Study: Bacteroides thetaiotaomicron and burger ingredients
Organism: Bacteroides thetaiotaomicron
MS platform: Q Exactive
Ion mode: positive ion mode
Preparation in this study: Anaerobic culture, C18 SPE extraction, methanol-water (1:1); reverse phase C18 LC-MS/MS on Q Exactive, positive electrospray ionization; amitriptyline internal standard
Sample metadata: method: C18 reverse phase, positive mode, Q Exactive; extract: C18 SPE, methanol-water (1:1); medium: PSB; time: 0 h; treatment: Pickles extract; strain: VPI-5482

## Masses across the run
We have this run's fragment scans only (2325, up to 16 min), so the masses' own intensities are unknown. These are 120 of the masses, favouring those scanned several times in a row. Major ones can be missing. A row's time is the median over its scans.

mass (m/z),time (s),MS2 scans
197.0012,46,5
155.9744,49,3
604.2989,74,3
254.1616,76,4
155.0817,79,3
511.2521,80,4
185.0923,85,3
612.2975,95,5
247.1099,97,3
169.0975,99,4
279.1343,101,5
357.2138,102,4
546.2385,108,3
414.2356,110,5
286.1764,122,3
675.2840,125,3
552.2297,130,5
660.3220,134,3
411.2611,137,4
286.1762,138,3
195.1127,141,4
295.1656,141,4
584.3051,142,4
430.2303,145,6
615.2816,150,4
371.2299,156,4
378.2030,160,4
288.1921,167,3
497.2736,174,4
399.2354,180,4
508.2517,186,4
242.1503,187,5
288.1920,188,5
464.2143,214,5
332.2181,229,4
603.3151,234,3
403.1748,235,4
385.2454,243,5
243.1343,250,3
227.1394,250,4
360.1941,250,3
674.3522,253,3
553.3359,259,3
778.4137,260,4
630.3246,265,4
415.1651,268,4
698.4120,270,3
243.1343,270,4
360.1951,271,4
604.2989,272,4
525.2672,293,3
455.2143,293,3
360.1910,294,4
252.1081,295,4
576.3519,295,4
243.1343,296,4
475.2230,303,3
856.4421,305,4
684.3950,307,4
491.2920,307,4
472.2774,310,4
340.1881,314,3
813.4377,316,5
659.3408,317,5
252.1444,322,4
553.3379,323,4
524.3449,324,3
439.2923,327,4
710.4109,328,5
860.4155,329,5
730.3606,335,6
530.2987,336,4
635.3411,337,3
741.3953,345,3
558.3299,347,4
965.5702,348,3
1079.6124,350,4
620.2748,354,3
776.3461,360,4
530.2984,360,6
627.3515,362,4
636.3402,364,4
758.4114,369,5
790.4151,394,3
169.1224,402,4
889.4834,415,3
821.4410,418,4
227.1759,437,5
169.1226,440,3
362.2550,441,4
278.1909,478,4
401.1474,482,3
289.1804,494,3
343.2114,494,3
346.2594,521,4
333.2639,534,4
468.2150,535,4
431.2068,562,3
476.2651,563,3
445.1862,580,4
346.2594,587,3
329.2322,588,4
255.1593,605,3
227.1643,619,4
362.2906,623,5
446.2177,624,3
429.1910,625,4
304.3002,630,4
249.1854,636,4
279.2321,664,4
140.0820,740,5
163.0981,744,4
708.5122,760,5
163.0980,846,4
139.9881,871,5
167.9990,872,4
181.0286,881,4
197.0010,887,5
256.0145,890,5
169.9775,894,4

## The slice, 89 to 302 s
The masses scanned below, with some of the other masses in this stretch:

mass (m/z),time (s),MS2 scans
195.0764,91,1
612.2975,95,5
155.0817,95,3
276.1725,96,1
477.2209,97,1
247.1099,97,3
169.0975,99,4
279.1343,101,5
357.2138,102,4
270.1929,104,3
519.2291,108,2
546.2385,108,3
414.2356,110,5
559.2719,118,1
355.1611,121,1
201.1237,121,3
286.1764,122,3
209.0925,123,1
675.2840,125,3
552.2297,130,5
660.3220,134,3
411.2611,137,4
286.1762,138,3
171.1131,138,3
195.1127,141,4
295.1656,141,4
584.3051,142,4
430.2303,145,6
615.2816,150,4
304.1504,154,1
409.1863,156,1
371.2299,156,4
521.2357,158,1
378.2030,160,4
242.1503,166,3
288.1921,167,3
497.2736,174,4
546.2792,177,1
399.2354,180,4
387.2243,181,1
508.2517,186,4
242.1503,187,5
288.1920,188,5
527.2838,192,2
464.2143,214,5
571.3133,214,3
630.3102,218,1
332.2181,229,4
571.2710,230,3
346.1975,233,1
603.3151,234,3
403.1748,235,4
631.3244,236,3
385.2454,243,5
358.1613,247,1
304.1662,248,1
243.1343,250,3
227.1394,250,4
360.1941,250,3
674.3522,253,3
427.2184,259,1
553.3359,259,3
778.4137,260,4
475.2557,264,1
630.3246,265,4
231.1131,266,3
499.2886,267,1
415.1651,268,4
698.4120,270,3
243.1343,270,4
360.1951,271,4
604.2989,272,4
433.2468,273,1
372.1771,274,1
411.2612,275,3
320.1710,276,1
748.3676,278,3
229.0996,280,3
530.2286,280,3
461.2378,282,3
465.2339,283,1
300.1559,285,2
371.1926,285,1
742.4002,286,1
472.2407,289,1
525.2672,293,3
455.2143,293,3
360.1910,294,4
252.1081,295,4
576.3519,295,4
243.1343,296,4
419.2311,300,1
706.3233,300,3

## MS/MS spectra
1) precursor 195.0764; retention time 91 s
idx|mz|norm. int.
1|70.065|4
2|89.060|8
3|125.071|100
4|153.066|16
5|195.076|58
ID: The ion is C9H11N2O3+.
Fragment ions:
195.076: C9H11N2O3+ (precursor)
153.066: C7H9N2O2+
125.071: C6H9N2O+

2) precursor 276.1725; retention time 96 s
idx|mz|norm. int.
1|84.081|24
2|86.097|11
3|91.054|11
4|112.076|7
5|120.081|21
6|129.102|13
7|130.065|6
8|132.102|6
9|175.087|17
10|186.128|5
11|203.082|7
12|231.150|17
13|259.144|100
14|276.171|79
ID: The ion is C15H22N3O2+.
Fragment ions:
276.171: C15H22N3O2+ (precursor)
259.144: C15H19N2O2+
231.150: C14H19N2O+
203.082: C11H11N2O2+
186.128: C13H16N+
175.087: C10H11N2O+
132.102: C6H14NO2+
130.065: C9H8N+
129.102: C6H13N2O+
120.081: C8H10N+
112.076: C6H10NO+
91.054: C7H7+
86.097: C5H12N+
84.081: C5H10N+
Possible structures for C15H21N3O2 [M+H]+ (probability):
3-(4-aminobutyl)-6-benzylpiperazine-2,5-dione, NCCCCC1NC(=O)C(Cc2ccccc2)NC1=O (0.41)
not listed (0.59)

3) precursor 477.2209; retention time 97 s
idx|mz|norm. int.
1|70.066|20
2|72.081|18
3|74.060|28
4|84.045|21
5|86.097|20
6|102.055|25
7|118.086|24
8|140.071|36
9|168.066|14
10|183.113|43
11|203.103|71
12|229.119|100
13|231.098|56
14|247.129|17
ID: C19H33N4O10+; most likely C19H32N4O10 as [M+H]+. No structure assigned. Class: Polypeptides.
Fragment ions:
247.129: C10H19N2O5+
231.098: C9H15N2O5+
229.119: C10H17N2O4+
203.103: C8H15N2O4+
183.113: C9H15N2O2+
168.066: C8H10NO3+
140.071: C7H10NO2+
118.086: C5H12NO2+
102.055: C4H8NO2+
86.097: C5H12N+
84.045: C4H6NO+
74.060: C3H8NO+
72.081: C4H10N+
70.066: C4H8N+
Possible structures for C19H32N4O10 [M+H]+ (probability):
CC(C)C(NC(=O)C(CCC(=O)O)NC(=O)C(CCC(=O)O)NC(=O)C(N)C(C)O)C(=O)O (in silico) (0.16)
not listed (0.84)

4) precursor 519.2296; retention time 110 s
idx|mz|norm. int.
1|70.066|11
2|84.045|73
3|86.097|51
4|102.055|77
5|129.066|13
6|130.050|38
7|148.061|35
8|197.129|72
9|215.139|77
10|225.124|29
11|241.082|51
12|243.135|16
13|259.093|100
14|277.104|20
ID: C21H35N4O11+; most likely C21H34N4O11 as [M+H]+. No structure assigned.
Fragment ions:
277.104: C10H17N2O7+
259.093: C10H15N2O6+
243.135: C11H19N2O4+
241.082: C10H13N2O5+
225.124: C11H17N2O3+
215.139: C10H19N2O3+
197.129: C10H17N2O2+
148.061: C5H10NO4+
130.050: C5H8NO3+
129.066: C5H9N2O2+
102.055: C4H8NO2+
86.097: C5H12N+
84.045: C4H6NO+
70.066: C4H8N+
Possible structures for C21H34N4O11 [M+H]+ (probability):
CC(C)CC(NC(=O)C(N)CCC(=O)O)C(=O)NC(CCC(=O)O)C(=O)NC(CCC(=O)O)C(=O)O (in silico) (0.15)
not listed (0.85)

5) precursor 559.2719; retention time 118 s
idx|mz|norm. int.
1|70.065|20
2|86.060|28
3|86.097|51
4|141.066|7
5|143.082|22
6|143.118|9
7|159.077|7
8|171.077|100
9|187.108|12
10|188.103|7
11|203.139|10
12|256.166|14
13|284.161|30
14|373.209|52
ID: C23H39N6O10+; most likely C23H38N6O10 as [M+H]+. No structure assigned. Class: Carboxylic acids and derivatives.
Fragment ions:
373.209: C16H29N4O6+
284.161: C13H22N3O4+
256.166: C12H22N3O3+
203.139: C9H19N2O3+
188.103: C7H14N3O3+
187.108: C8H15N2O3+
171.077: C7H11N2O3+
159.077: C6H11N2O3+
143.118: C7H15N2O+
143.082: C6H11N2O2+
141.066: C6H9N2O2+
86.097: C5H12N+
86.060: C4H8NO+
70.065: C4H8N+

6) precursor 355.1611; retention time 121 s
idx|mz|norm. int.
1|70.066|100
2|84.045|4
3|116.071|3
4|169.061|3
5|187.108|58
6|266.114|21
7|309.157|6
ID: C15H23N4O6+; most likely C15H22N4O6 as [M+H]+. No structure assigned.
Fragment ions:
309.157: C14H21N4O4+
266.114: C12H16N3O4+
187.108: C8H15N2O3+
70.066: C4H8N+
Possible structures for C15H22N4O6 [M+H]+ (probability):
CC(NC(=O)C1CCCN1C(=O)CNC(=O)C1CCC(=O)N1)C(=O)O (in silico) (0.21)
not listed (0.79)

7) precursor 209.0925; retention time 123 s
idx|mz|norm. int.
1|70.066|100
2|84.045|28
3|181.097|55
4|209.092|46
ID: The ion is C10H13N2O3+.
Fragment ions:
209.092: C10H13N2O3+ (precursor)
181.097: C9H13N2O2+
84.045: C4H6NO+
70.066: C4H8N+
Possible structures (probability):
1,7-diazatricyclo[7.3.0.03,7]dodecane-2,6,8-trione, O=C1C2CCC(=O)N2C(=O)C2CCCN12 as [M+H]+ (0.21)
Cyclo(Pro-Glu), O=C(O)CCC1NC(=O)C2CCCN2C1=O as [M+H-H2O]+ (0.10)
PyroGlu-Pro, O=C1CCC(C(=O)N2CCCC2C(=O)O)N1 as [M+H-H2O]+ (0.06)
not listed (0.63)

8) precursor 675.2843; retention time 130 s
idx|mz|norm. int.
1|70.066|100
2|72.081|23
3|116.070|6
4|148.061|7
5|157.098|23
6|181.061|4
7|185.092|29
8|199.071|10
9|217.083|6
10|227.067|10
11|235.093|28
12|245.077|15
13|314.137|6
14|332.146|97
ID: The ion is C27H43N6O14+.
Fragment ions:
332.146: C13H22N3O7+
245.077: C9H13N2O6+
235.093: C8H15N2O6+
217.083: C8H13N2O5+
199.071: C8H11N2O4+
185.092: C8H13N2O3+
157.098: C7H13N2O2+
148.061: C5H10NO4+
116.070: C5H10NO2+
72.081: C4H10N+
70.066: C4H8N+

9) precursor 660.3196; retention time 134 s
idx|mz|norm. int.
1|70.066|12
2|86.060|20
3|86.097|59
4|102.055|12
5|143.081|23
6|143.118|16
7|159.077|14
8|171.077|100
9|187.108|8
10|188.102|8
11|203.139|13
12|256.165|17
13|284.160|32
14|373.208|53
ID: C27H46N7O12+; most likely C27H45N7O12 as [M+H]+. No structure assigned.
Fragment ions:
284.160: C13H22N3O4+
256.165: C12H22N3O3+
203.139: C9H19N2O3+
187.108: C8H15N2O3+
171.077: C7H11N2O3+
159.077: C6H11N2O3+
143.118: C7H15N2O+
143.081: C6H11N2O2+
102.055: C4H8NO2+
86.097: C5H12N+
86.060: C4H8NO+
70.066: C4H8N+

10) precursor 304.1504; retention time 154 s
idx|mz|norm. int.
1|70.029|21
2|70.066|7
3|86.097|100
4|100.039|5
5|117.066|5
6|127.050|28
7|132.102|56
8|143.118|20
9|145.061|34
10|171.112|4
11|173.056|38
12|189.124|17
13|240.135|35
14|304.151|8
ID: C12H22N3O6+; most likely C12H21N3O6 as [M+H]+. No structure assigned.
Fragment ions:
304.151: C12H22N3O6+ (precursor)
240.135: C11H18N3O3+
189.124: C8H17N2O3+
173.056: C6H9N2O4+
171.112: C8H15N2O2+
145.061: C5H9N2O3+
143.118: C7H15N2O+
132.102: C6H14NO2+
127.050: C5H7N2O2+
117.066: C4H9N2O2+
100.039: C4H6NO2+
86.097: C5H12N+
70.066: C4H8N+
70.029: C3H4NO+
Possible structures for C12H21N3O6 [M+H]+ (probability):
Asp-Gly-Leu, CC(C)CC(NC(=O)CNC(=O)C(N)CC(=O)O)C(=O)O (0.17)
Asp-Gly-Ile, CCC(C)C(NC(=O)CNC(=O)C(N)CC(=O)O)C(=O)O (0.09)
not listed (0.74)

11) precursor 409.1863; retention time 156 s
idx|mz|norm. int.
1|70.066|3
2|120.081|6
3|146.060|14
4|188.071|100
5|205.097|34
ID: The ion is C22H25N4O4+.
Fragment ions:
205.097: C11H13N2O2+
188.071: C11H10NO2+
146.060: C9H8NO+
120.081: C8H10N+

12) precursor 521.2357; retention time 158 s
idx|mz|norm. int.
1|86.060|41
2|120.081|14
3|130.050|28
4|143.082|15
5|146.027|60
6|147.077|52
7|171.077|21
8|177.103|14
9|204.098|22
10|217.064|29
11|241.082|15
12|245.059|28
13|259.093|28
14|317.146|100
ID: C23H33N6O8+; most likely C23H32N6O8 as [M+H]+. No structure assigned.
Fragment ions:
317.146: C12H21N4O6+
259.093: C10H15N2O6+
245.059: C17H9O2+
241.082: C10H13N2O5+
217.064: C16H9O+
204.098: C7H14N3O4+
177.103: C10H13N2O+
171.077: C7H11N2O3+
147.077: C5H11N2O3+
143.082: C6H11N2O2+
130.050: C5H8NO3+
120.081: C8H10N+
86.060: C4H8NO+
Possible structures for C23H32N6O8 [M+H]+ (probability):
NCC(=O)NC(Cc1ccccc1)C(=O)N1CC(O)CC1C(=O)NCC(=O)NC(CCC(N)=O)C(=O)O (in silico) (0.18)
not listed (0.82)

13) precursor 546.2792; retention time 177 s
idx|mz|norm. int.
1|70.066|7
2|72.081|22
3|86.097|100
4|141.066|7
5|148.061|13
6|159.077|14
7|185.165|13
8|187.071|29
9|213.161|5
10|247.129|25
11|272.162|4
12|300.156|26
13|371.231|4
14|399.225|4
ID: C23H40N5O10+; most likely C23H39N5O10 as [M+H]+. No structure assigned.
Fragment ions:
399.225: C18H31N4O6+
300.156: C13H22N3O5+
247.129: C10H19N2O5+
213.161: C11H21N2O2+
187.071: C7H11N2O4+
185.165: C10H21N2O+
159.077: C6H11N2O3+
148.061: C5H10NO4+
141.066: C6H9N2O2+
86.097: C5H12N+
72.081: C4H10N+
70.066: C4H8N+
Possible structures for C23H39N5O10 [M+H]+ (probability):
CCC(C)C(NC(=O)C(CCC(=O)O)NC(=O)CN)C(=O)NC(C(=O)NC(CCC(=O)O)C(=O)O)C(C)C (in silico) (0.13)
not listed (0.87)

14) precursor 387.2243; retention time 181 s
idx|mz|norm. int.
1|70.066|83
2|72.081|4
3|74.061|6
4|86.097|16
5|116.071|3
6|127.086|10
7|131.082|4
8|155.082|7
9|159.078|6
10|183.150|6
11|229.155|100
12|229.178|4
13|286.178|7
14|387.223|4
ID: C17H31N4O6+; most likely C17H30N4O6 as [M+H]+. No structure assigned.
Fragment ions:
387.223: C17H31N4O6+ (precursor)
229.155: C11H21N2O3+
183.150: C10H19N2O+
159.078: C6H11N2O3+
155.082: C7H11N2O2+
127.086: C6H11N2O+
86.097: C5H12N+
74.061: C3H8NO+
70.066: C4H8N+
Possible structures for C17H30N4O6 [M+H]+ (probability):
CCC(C)C(NC(=O)C1CCCN1C(=O)CNC(=O)C(N)C(C)O)C(=O)O (in silico) (0.08)
CC(C)CC(NC(=O)C1CCCN1C(=O)CNC(=O)C(N)C(C)O)C(=O)O (in silico) (0.05)
not listed (0.87)

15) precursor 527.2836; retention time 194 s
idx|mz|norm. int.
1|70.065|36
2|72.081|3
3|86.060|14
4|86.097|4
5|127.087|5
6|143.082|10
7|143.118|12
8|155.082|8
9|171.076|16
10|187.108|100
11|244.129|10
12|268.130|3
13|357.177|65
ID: C23H39N6O8+; most likely C23H38N6O8 as [M+H]+. No structure assigned.
Fragment ions:
357.177: C15H25N4O6+
244.129: C10H18N3O4+
187.108: C8H15N2O3+
171.076: C7H11N2O3+
155.082: C7H11N2O2+
143.118: C7H15N2O+
143.082: C6H11N2O2+
127.087: C6H11N2O+
86.097: C5H12N+
86.060: C4H8NO+
70.065: C4H8N+
Possible structures for C23H38N6O8 [M+H]+ (probability):
CC(C)CC(NC(=O)CN)C(=O)N1CC(O)CC1C(=O)NCC(=O)N1CCCC1C(=O)NC(C)C(=O)O (in silico) (0.08)
CCC(C)C(NC(=O)CN)C(=O)N1CC(O)CC1C(=O)NCC(=O)N1CCCC1C(=O)NC(C)C(=O)O (in silico) (0.04)
not listed (0.88)

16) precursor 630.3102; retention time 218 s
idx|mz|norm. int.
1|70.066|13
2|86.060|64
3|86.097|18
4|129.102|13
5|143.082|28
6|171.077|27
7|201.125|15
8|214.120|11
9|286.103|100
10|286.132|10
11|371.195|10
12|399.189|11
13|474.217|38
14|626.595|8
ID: C26H44N7O11+; most likely C26H43N7O11 as [M+H]+. No structure assigned.
Fragment ions:
474.217: C14H32N7O11+
399.189: C17H27N4O7+
286.132: C16H18N2O3+•
286.103: C11H16N3O6+
201.125: C9H17N2O3+
171.077: C7H11N2O3+
143.082: C6H11N2O2+
129.102: C6H13N2O+
86.097: C5H12N+
86.060: C4H8NO+
70.066: C4H8N+

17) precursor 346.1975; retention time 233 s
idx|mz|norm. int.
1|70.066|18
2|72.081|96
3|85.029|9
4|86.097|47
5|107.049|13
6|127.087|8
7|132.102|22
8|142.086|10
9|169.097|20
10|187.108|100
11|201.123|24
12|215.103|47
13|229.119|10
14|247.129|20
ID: C15H28N3O6+; most likely C15H27N3O6 as [M+H]+. No structure assigned.
Fragment ions:
247.129: C10H19N2O5+
229.119: C10H17N2O4+
215.103: C9H15N2O4+
201.123: C9H17N2O3+
187.108: C8H15N2O3+
169.097: C8H13N2O2+
142.086: C7H12NO2+
132.102: C6H14NO2+
127.087: C6H11N2O+
107.049: C7H7O+
86.097: C5H12N+
85.029: C4H5O2+
72.081: C4H10N+
70.066: C4H8N+
Possible structures for C15H27N3O6 [M+H]+ (probability):
Val-Asp-Ile, CCC(C)C(NC(=O)C(CC(=O)O)NC(=O)C(N)C(C)C)C(=O)O (0.09)
Val-Asp-Leu, CC(C)CC(NC(=O)C(CC(=O)O)NC(=O)C(N)C(C)C)C(=O)O (0.07)
not listed (0.84)

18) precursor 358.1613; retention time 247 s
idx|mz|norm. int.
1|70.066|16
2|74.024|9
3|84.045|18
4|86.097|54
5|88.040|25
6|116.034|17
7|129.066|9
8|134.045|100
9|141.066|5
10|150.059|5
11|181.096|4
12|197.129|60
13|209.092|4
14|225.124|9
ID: C15H24N3O7+; most likely C15H23N3O7 as [M+H]+. No structure assigned.
Fragment ions:
225.124: C11H17N2O3+
197.129: C10H17N2O2+
141.066: C6H9N2O2+
134.045: C4H8NO4+
129.066: C5H9N2O2+
116.034: C4H6NO3+
88.040: C3H6NO2+
86.097: C5H12N+
84.045: C4H6NO+
74.024: C2H4NO2+
70.066: C4H8N+
Possible structures (probability):
CC(C)CC(NC(=O)C1CCC(=O)N1)C(=O)NC(CC(=O)O)C(=O)O as [M+H]+ (in silico) (0.16)
Glu-Leu-Asp, CC(C)CC(NC(=O)C(N)CCC(=O)O)C(=O)NC(CC(=O)O)C(=O)O as [M+H-H2O]+ (0.04)
not listed (0.80)

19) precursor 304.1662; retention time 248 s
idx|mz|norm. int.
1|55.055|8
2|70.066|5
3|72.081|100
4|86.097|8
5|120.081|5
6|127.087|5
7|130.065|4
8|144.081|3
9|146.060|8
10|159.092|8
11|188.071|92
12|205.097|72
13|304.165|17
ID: C16H21N3O3, seen as [M+H]+. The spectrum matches Val-trp, CC(C)C(N)C(=O)NC(Cc1c[nH]c2ccccc12)C(=O)O (MSI level 2).
Fragment ions:
304.165: C16H22N3O3+ (precursor)
205.097: C11H13N2O2+ (piece *NC(Cc1c[nH]c2ccccc12)C(=O)O)
188.071: C11H10NO2+ (piece *C(Cc1c[nH]c2ccccc12)C(=O)O)
159.092: C10H11N2+ tryptophan immonium
146.060: C9H8NO+
144.081: C10H10N+
130.065: C9H8N+ indolylmethyl (quinolinium)
127.087: C6H11N2O+
120.081: C8H10N+
86.097: C5H12N+
72.081: C4H10N+ valine immonium
70.066: C4H8N+
55.055: C4H7+

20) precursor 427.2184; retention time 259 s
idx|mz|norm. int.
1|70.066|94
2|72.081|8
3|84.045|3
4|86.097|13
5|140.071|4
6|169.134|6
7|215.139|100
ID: C19H31N4O7+; most likely C19H30N4O7 as [M+H]+. No structure assigned.
Fragment ions:
215.139: C10H19N2O3+
169.134: C9H17N2O+
140.071: C7H10NO2+
86.097: C5H12N+
72.081: C4H10N+
70.066: C4H8N+

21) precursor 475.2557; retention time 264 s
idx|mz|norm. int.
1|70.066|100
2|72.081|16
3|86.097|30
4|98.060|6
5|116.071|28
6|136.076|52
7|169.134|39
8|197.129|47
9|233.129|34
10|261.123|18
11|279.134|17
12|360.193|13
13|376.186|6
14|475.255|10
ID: C24H35N4O6+; most likely C24H34N4O6 as [M+H]+. No structure assigned. Class: Polypeptides.
Fragment ions:
475.255: C24H35N4O6+ (precursor)
360.193: C19H26N3O4+
279.134: C14H19N2O4+
261.123: C14H17N2O3+
233.129: C13H17N2O2+
197.129: C10H17N2O2+
169.134: C9H17N2O+
136.076: C8H10NO+
116.071: C5H10NO2+
98.060: C5H8NO+
86.097: C5H12N+
72.081: C4H10N+
70.066: C4H8N+
Possible structures for C24H34N4O6 [M+H]+ (probability):
CC(C)C(N)C(=O)N1CCCC1C(=O)NC(Cc1ccc(O)cc1)C(=O)N1CCCC1C(=O)O (in silico) (0.22)
not listed (0.78)

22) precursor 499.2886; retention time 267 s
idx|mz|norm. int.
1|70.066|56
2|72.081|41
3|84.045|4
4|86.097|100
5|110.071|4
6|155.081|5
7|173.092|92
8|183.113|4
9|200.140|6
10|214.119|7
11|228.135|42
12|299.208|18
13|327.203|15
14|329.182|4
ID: C22H39N6O7+; most likely C22H38N6O7 as [M+H]+. No structure assigned.
Fragment ions:
327.203: C15H27N4O4+
299.208: C14H27N4O3+
228.135: C10H18N3O3+
214.119: C9H16N3O3+
200.140: C9H18N3O2+
183.113: C9H15N2O2+
173.092: C7H13N2O3+
155.081: C7H11N2O2+
86.097: C5H12N+
72.081: C4H10N+
70.066: C4H8N+

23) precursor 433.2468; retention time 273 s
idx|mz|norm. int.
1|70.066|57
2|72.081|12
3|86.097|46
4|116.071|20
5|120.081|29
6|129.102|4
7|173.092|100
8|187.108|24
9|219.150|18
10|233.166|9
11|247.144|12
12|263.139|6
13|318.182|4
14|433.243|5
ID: C22H33N4O5+; most likely C22H32N4O5 as [M+H]+. No structure assigned.
Fragment ions:
433.243: C22H33N4O5+ (precursor)
318.182: C17H24N3O3+
263.139: C14H19N2O3+
247.144: C14H19N2O2+
233.166: C14H21N2O+
219.150: C13H19N2O+
187.108: C8H15N2O3+
173.092: C7H13N2O3+
120.081: C8H10N+
116.071: C5H10NO2+
86.097: C5H12N+
72.081: C4H10N+
70.066: C4H8N+

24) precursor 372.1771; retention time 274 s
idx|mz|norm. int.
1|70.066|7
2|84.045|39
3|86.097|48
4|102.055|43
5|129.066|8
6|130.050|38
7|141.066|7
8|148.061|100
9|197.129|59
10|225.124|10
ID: C16H26N3O7+; most likely C16H25N3O7 as [M+H]+. No structure assigned. Class: Polypeptides.
Fragment ions:
225.124: C11H17N2O3+
197.129: C10H17N2O2+
148.061: C5H10NO4+
141.066: C6H9N2O2+
130.050: C5H8NO3+
129.066: C5H9N2O2+
102.055: C4H8NO2+
86.097: C5H12N+
84.045: C4H6NO+
70.066: C4H8N+
Possible structures (probability):
CC(C)CC(NC(=O)C1CCC(=O)N1)C(=O)NC(CCC(=O)O)C(=O)O as [M+H]+ (in silico) (0.15)
Glu-Leu-Glu, CC(C)CC(NC(=O)C(N)CCC(=O)O)C(=O)NC(CCC(=O)O)C(=O)O as [M+H-H2O]+ (0.10)
not listed (0.75)

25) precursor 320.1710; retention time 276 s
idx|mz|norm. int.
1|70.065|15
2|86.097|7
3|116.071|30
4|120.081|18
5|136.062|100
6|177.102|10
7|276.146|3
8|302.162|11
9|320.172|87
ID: C15H22N5O3+; most likely C15H21N5O3 as [M+H]+. No structure assigned.
Fragment ions:
320.172: C15H22N5O3+ (precursor)
302.162: C15H20N5O2+
177.102: C10H13N2O+
136.062: C5H6N5+
120.081: C8H10N+
116.071: C5H10NO2+
86.097: C5H12N+
70.065: C4H8N+
Possible structures for C15H21N5O3 [M+H]+ (probability):
O=C(O)CCCCCCCCC(=O)Nc1ncnc2nc[nH]c12 (in silico) (0.22)
not listed (0.78)

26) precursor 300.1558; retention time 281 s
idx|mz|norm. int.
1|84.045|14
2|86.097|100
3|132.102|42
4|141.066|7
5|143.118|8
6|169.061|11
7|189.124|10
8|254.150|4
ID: C13H22N3O5+; most likely C13H21N3O5 as [M+H]+. No structure assigned.
Fragment ions:
254.150: C12H20N3O3+
189.124: C8H17N2O3+
169.061: C7H9N2O3+
143.118: C7H15N2O+
141.066: C6H9N2O2+
132.102: C6H14NO2+
86.097: C5H12N+
84.045: C4H6NO+
Possible structures for C13H21N3O5 [M+H]+ (probability):
CC(C)CC(NC(=O)CNC(=O)C1CCC(=O)N1)C(=O)O (in silico) (0.15)
not listed (0.85)

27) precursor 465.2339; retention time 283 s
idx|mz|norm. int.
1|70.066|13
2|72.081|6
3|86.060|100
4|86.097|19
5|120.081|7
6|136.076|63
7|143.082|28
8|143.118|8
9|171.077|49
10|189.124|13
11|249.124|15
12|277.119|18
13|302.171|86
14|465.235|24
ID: C22H33N4O7+; most likely C22H32N4O7 as [M+H]+. No structure assigned.
Fragment ions:
465.235: C22H33N4O7+ (precursor)
302.171: C13H24N3O5+
277.119: C14H17N2O4+
249.124: C13H17N2O3+
189.124: C8H17N2O3+
171.077: C7H11N2O3+
143.118: C7H15N2O+
143.082: C6H11N2O2+
136.076: C8H10NO+
120.081: C8H10N+
86.097: C5H12N+
86.060: C4H8NO+
72.081: C4H10N+
70.066: C4H8N+

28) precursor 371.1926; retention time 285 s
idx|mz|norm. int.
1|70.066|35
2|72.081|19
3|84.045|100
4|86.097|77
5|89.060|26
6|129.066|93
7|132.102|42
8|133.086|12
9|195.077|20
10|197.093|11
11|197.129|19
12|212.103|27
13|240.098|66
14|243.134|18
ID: C16H27N4O6+ fits the precursor's mass; [M+H]+ of C16H26N4O6. Structure not assigned.
Fragment ions:
243.134: C11H19N2O4+
240.098: C10H14N3O4+
212.103: C9H14N3O3+
197.129: C10H17N2O2+
197.093: C9H13N2O3+
195.077: C9H11N2O3+
133.086: C6H13O3+
132.102: C6H14NO2+
129.066: C5H9N2O2+
89.060: C4H9O2+
86.097: C5H12N+
84.045: C4H6NO+
72.081: C4H10N+
70.066: C4H8N+

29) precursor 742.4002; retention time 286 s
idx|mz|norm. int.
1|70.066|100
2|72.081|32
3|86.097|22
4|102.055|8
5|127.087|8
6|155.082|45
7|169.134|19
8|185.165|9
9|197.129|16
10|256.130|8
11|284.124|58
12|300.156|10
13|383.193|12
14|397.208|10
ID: C33H56N7O12+; most likely C33H55N7O12 as [M+H]+. No structure assigned.
Fragment ions:
383.193: C17H27N4O6+
300.156: C13H22N3O5+
284.124: C12H18N3O5+
256.130: C11H18N3O4+
197.129: C10H17N2O2+
185.165: C10H21N2O+
169.134: C9H17N2O+
155.082: C7H11N2O2+
127.087: C6H11N2O+
102.055: C4H8NO2+
86.097: C5H12N+
72.081: C4H10N+
70.066: C4H8N+
Possible structures for C33H55N7O12 [M+H]+ (probability):
CCC(C)C(NC(=O)C(CCC(=O)O)NC(=O)CNC(=O)C1CCCN1C(=O)C(N)C(C)C)C(=O)NC(C(=O)NC(CCC(=O)O)C(=O)O)C(C)C (0.43)
CC(C)CC(NC(=O)C(CCC(=O)O)NC(=O)CNC(=O)C1CCCN1C(=O)C(N)C(C)C)C(=O)NC(C(=O)NC(CCC(=O)O)C(=O)O)C(C)C (in silico) (0.03)
not listed (0.54)

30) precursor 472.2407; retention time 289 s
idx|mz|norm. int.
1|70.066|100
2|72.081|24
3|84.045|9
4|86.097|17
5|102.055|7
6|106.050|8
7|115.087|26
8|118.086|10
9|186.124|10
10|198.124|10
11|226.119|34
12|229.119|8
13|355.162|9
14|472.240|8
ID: C20H34N5O8+; most likely C20H33N5O8 as [M+H]+. No structure assigned.
Fragment ions:
472.240: C20H34N5O8+ (precursor)
355.162: C15H23N4O6+
229.119: C10H17N2O4+
226.119: C10H16N3O3+
198.124: C9H16N3O2+
186.124: C8H16N3O2+
118.086: C5H12NO2+
115.087: C5H11N2O+
106.050: C3H8NO3+
102.055: C4H8NO2+
86.097: C5H12N+
84.045: C4H6NO+
72.081: C4H10N+
70.066: C4H8N+
Possible structures for C20H33N5O8 [M+H]+ (probability):
CC(C)C(NC(=O)C(CCC(=O)O)NC(=O)C(CCC(N)=O)NC(=O)C1CCCN1)C(=O)O (in silico) (0.12)
not listed (0.88)

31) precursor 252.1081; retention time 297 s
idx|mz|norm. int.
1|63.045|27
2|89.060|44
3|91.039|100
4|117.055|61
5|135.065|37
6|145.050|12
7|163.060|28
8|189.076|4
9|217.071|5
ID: The ion is C9H18NO7+. Class: Carboxylic acids and derivatives.
Fragment ions:
217.071: C9H13O6+
189.076: C8H13O5+
163.060: C6H11O5+
145.050: C6H9O4+
135.065: C5H11O4+
117.055: C5H9O3+
91.039: C3H7O3+
89.060: C4H9O2+
63.045: C2H7O2+

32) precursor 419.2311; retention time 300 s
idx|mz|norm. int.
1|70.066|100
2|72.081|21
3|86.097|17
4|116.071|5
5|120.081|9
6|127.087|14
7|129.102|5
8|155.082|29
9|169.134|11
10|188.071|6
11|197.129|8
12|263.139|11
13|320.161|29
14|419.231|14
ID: C21H31N4O5+; most likely C21H30N4O5 as [M+H]+. No structure assigned.
Fragment ions:
419.231: C21H31N4O5+ (precursor)
320.161: C16H22N3O4+
263.139: C14H19N2O3+
197.129: C10H17N2O2+
188.071: C11H10NO2+
169.134: C9H17N2O+
155.082: C7H11N2O2+
129.102: C6H13N2O+
127.087: C6H11N2O+
120.081: C8H10N+
116.071: C5H10NO2+
86.097: C5H12N+
72.081: C4H10N+
70.066: C4H8N+
Possible structures for C21H30N4O5 [M+H]+ (probability):
CC(C)C(N)C(=O)N1CCCC1C(=O)NCC(=O)NC(Cc1ccccc1)C(=O)O (in silico) (0.22)
not listed (0.78)

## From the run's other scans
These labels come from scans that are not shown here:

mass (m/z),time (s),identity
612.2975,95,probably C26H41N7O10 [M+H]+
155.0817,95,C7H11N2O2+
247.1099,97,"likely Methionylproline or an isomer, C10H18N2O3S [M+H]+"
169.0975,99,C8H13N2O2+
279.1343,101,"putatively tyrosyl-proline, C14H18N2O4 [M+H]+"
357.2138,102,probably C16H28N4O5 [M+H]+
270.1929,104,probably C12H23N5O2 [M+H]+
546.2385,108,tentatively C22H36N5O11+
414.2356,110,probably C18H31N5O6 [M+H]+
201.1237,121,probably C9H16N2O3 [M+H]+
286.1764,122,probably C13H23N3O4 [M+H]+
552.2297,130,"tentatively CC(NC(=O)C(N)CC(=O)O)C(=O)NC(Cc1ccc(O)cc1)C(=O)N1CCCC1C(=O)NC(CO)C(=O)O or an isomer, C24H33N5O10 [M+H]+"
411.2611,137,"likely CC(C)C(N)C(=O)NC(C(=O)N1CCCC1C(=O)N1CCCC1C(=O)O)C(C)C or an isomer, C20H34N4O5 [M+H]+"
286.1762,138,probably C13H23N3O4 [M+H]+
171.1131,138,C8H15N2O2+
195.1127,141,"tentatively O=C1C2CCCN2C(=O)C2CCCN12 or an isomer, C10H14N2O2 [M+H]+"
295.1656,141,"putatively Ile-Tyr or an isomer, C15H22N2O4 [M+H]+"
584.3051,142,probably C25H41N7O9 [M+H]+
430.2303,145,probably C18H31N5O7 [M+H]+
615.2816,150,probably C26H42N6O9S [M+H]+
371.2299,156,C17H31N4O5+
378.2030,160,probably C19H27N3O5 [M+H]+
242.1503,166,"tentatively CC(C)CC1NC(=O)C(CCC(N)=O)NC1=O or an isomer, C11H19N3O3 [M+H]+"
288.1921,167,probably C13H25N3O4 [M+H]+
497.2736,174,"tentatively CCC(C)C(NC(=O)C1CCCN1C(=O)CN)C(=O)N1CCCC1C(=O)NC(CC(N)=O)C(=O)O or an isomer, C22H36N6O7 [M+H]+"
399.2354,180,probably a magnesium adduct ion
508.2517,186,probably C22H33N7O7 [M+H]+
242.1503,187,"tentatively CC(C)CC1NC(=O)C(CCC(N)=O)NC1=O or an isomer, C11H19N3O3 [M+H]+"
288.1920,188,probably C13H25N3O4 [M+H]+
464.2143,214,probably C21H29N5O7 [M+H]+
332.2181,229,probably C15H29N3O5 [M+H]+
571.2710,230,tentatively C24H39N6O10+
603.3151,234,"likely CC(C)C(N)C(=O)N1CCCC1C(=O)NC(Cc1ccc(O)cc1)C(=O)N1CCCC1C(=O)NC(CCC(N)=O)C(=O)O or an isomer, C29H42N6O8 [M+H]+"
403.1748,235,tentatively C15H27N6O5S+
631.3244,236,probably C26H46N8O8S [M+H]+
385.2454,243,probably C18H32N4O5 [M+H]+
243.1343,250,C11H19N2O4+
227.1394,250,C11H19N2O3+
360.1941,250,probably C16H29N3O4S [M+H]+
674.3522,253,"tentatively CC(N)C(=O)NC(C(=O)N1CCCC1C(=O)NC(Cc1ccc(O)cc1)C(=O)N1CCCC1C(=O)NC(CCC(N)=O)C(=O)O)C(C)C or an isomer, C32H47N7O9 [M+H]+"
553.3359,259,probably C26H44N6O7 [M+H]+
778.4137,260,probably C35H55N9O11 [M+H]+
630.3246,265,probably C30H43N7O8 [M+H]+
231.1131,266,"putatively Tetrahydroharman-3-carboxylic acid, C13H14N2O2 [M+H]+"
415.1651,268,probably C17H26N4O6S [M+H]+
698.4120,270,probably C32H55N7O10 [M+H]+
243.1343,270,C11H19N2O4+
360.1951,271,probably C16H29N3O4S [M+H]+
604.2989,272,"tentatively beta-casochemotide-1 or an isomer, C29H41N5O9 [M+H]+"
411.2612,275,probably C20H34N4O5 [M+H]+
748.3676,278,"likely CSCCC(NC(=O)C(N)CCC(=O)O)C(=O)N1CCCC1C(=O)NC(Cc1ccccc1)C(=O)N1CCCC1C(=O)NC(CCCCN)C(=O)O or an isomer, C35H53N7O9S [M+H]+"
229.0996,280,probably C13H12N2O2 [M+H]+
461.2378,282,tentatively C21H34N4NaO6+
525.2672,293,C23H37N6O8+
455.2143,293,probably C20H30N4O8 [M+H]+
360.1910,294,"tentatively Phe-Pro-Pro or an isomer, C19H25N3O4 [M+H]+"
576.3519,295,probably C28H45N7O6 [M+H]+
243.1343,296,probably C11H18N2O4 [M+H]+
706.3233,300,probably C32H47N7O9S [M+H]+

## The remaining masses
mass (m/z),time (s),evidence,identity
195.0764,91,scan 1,C9H11N2O3+
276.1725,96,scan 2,C15H22N3O2+
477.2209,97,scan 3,probably C19H32N4O10 [M+H]+
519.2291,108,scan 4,probably C21H34N4O11 [M+H]+
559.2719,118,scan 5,probably C23H38N6O10 [M+H]+
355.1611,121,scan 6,probably C15H22N4O6 [M+H]+
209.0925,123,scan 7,C10H13N2O3+
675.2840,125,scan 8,C27H43N6O14+
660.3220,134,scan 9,probably C27H45N7O12 [M+H]+
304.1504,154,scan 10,probably C12H21N3O6 [M+H]+
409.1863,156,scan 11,C22H25N4O4+
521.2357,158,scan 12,probably C23H32N6O8 [M+H]+
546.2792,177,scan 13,probably C23H39N5O10 [M+H]+
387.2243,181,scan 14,probably C17H30N4O6 [M+H]+
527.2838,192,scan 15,probably C23H38N6O8 [M+H]+
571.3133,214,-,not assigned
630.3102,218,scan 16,probably C26H43N7O11 [M+H]+
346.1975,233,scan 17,probably C15H27N3O6 [M+H]+
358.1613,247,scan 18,probably C15H23N3O7 [M+H]+
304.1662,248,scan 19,"putatively Val-trp, C16H21N3O3 [M+H]+"
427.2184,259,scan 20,probably C19H30N4O7 [M+H]+
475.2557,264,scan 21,probably C24H34N4O6 [M+H]+
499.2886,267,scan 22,probably C22H38N6O7 [M+H]+
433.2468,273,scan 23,probably C22H32N4O5 [M+H]+
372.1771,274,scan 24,probably C16H25N3O7 [M+H]+
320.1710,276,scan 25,probably C15H21N5O3 [M+H]+
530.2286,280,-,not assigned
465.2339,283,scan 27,probably C22H32N4O7 [M+H]+
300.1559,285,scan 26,probably C13H21N3O5 [M+H]+
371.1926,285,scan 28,probably C16H26N4O6 [M+H]+
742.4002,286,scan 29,probably C33H55N7O12 [M+H]+
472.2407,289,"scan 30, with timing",probably [M+NH4]+ of the molecule that gives 455.2143 (C20H30N4O8)
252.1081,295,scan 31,C9H18NO7+
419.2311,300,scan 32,probably C21H30N4O5 [M+H]+

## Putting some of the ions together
- At 293 s, 2 masses probably come from one molecule, C20H30N4O8: 455.2143 [M+H]+ and 472.2407 [M+NH4]+.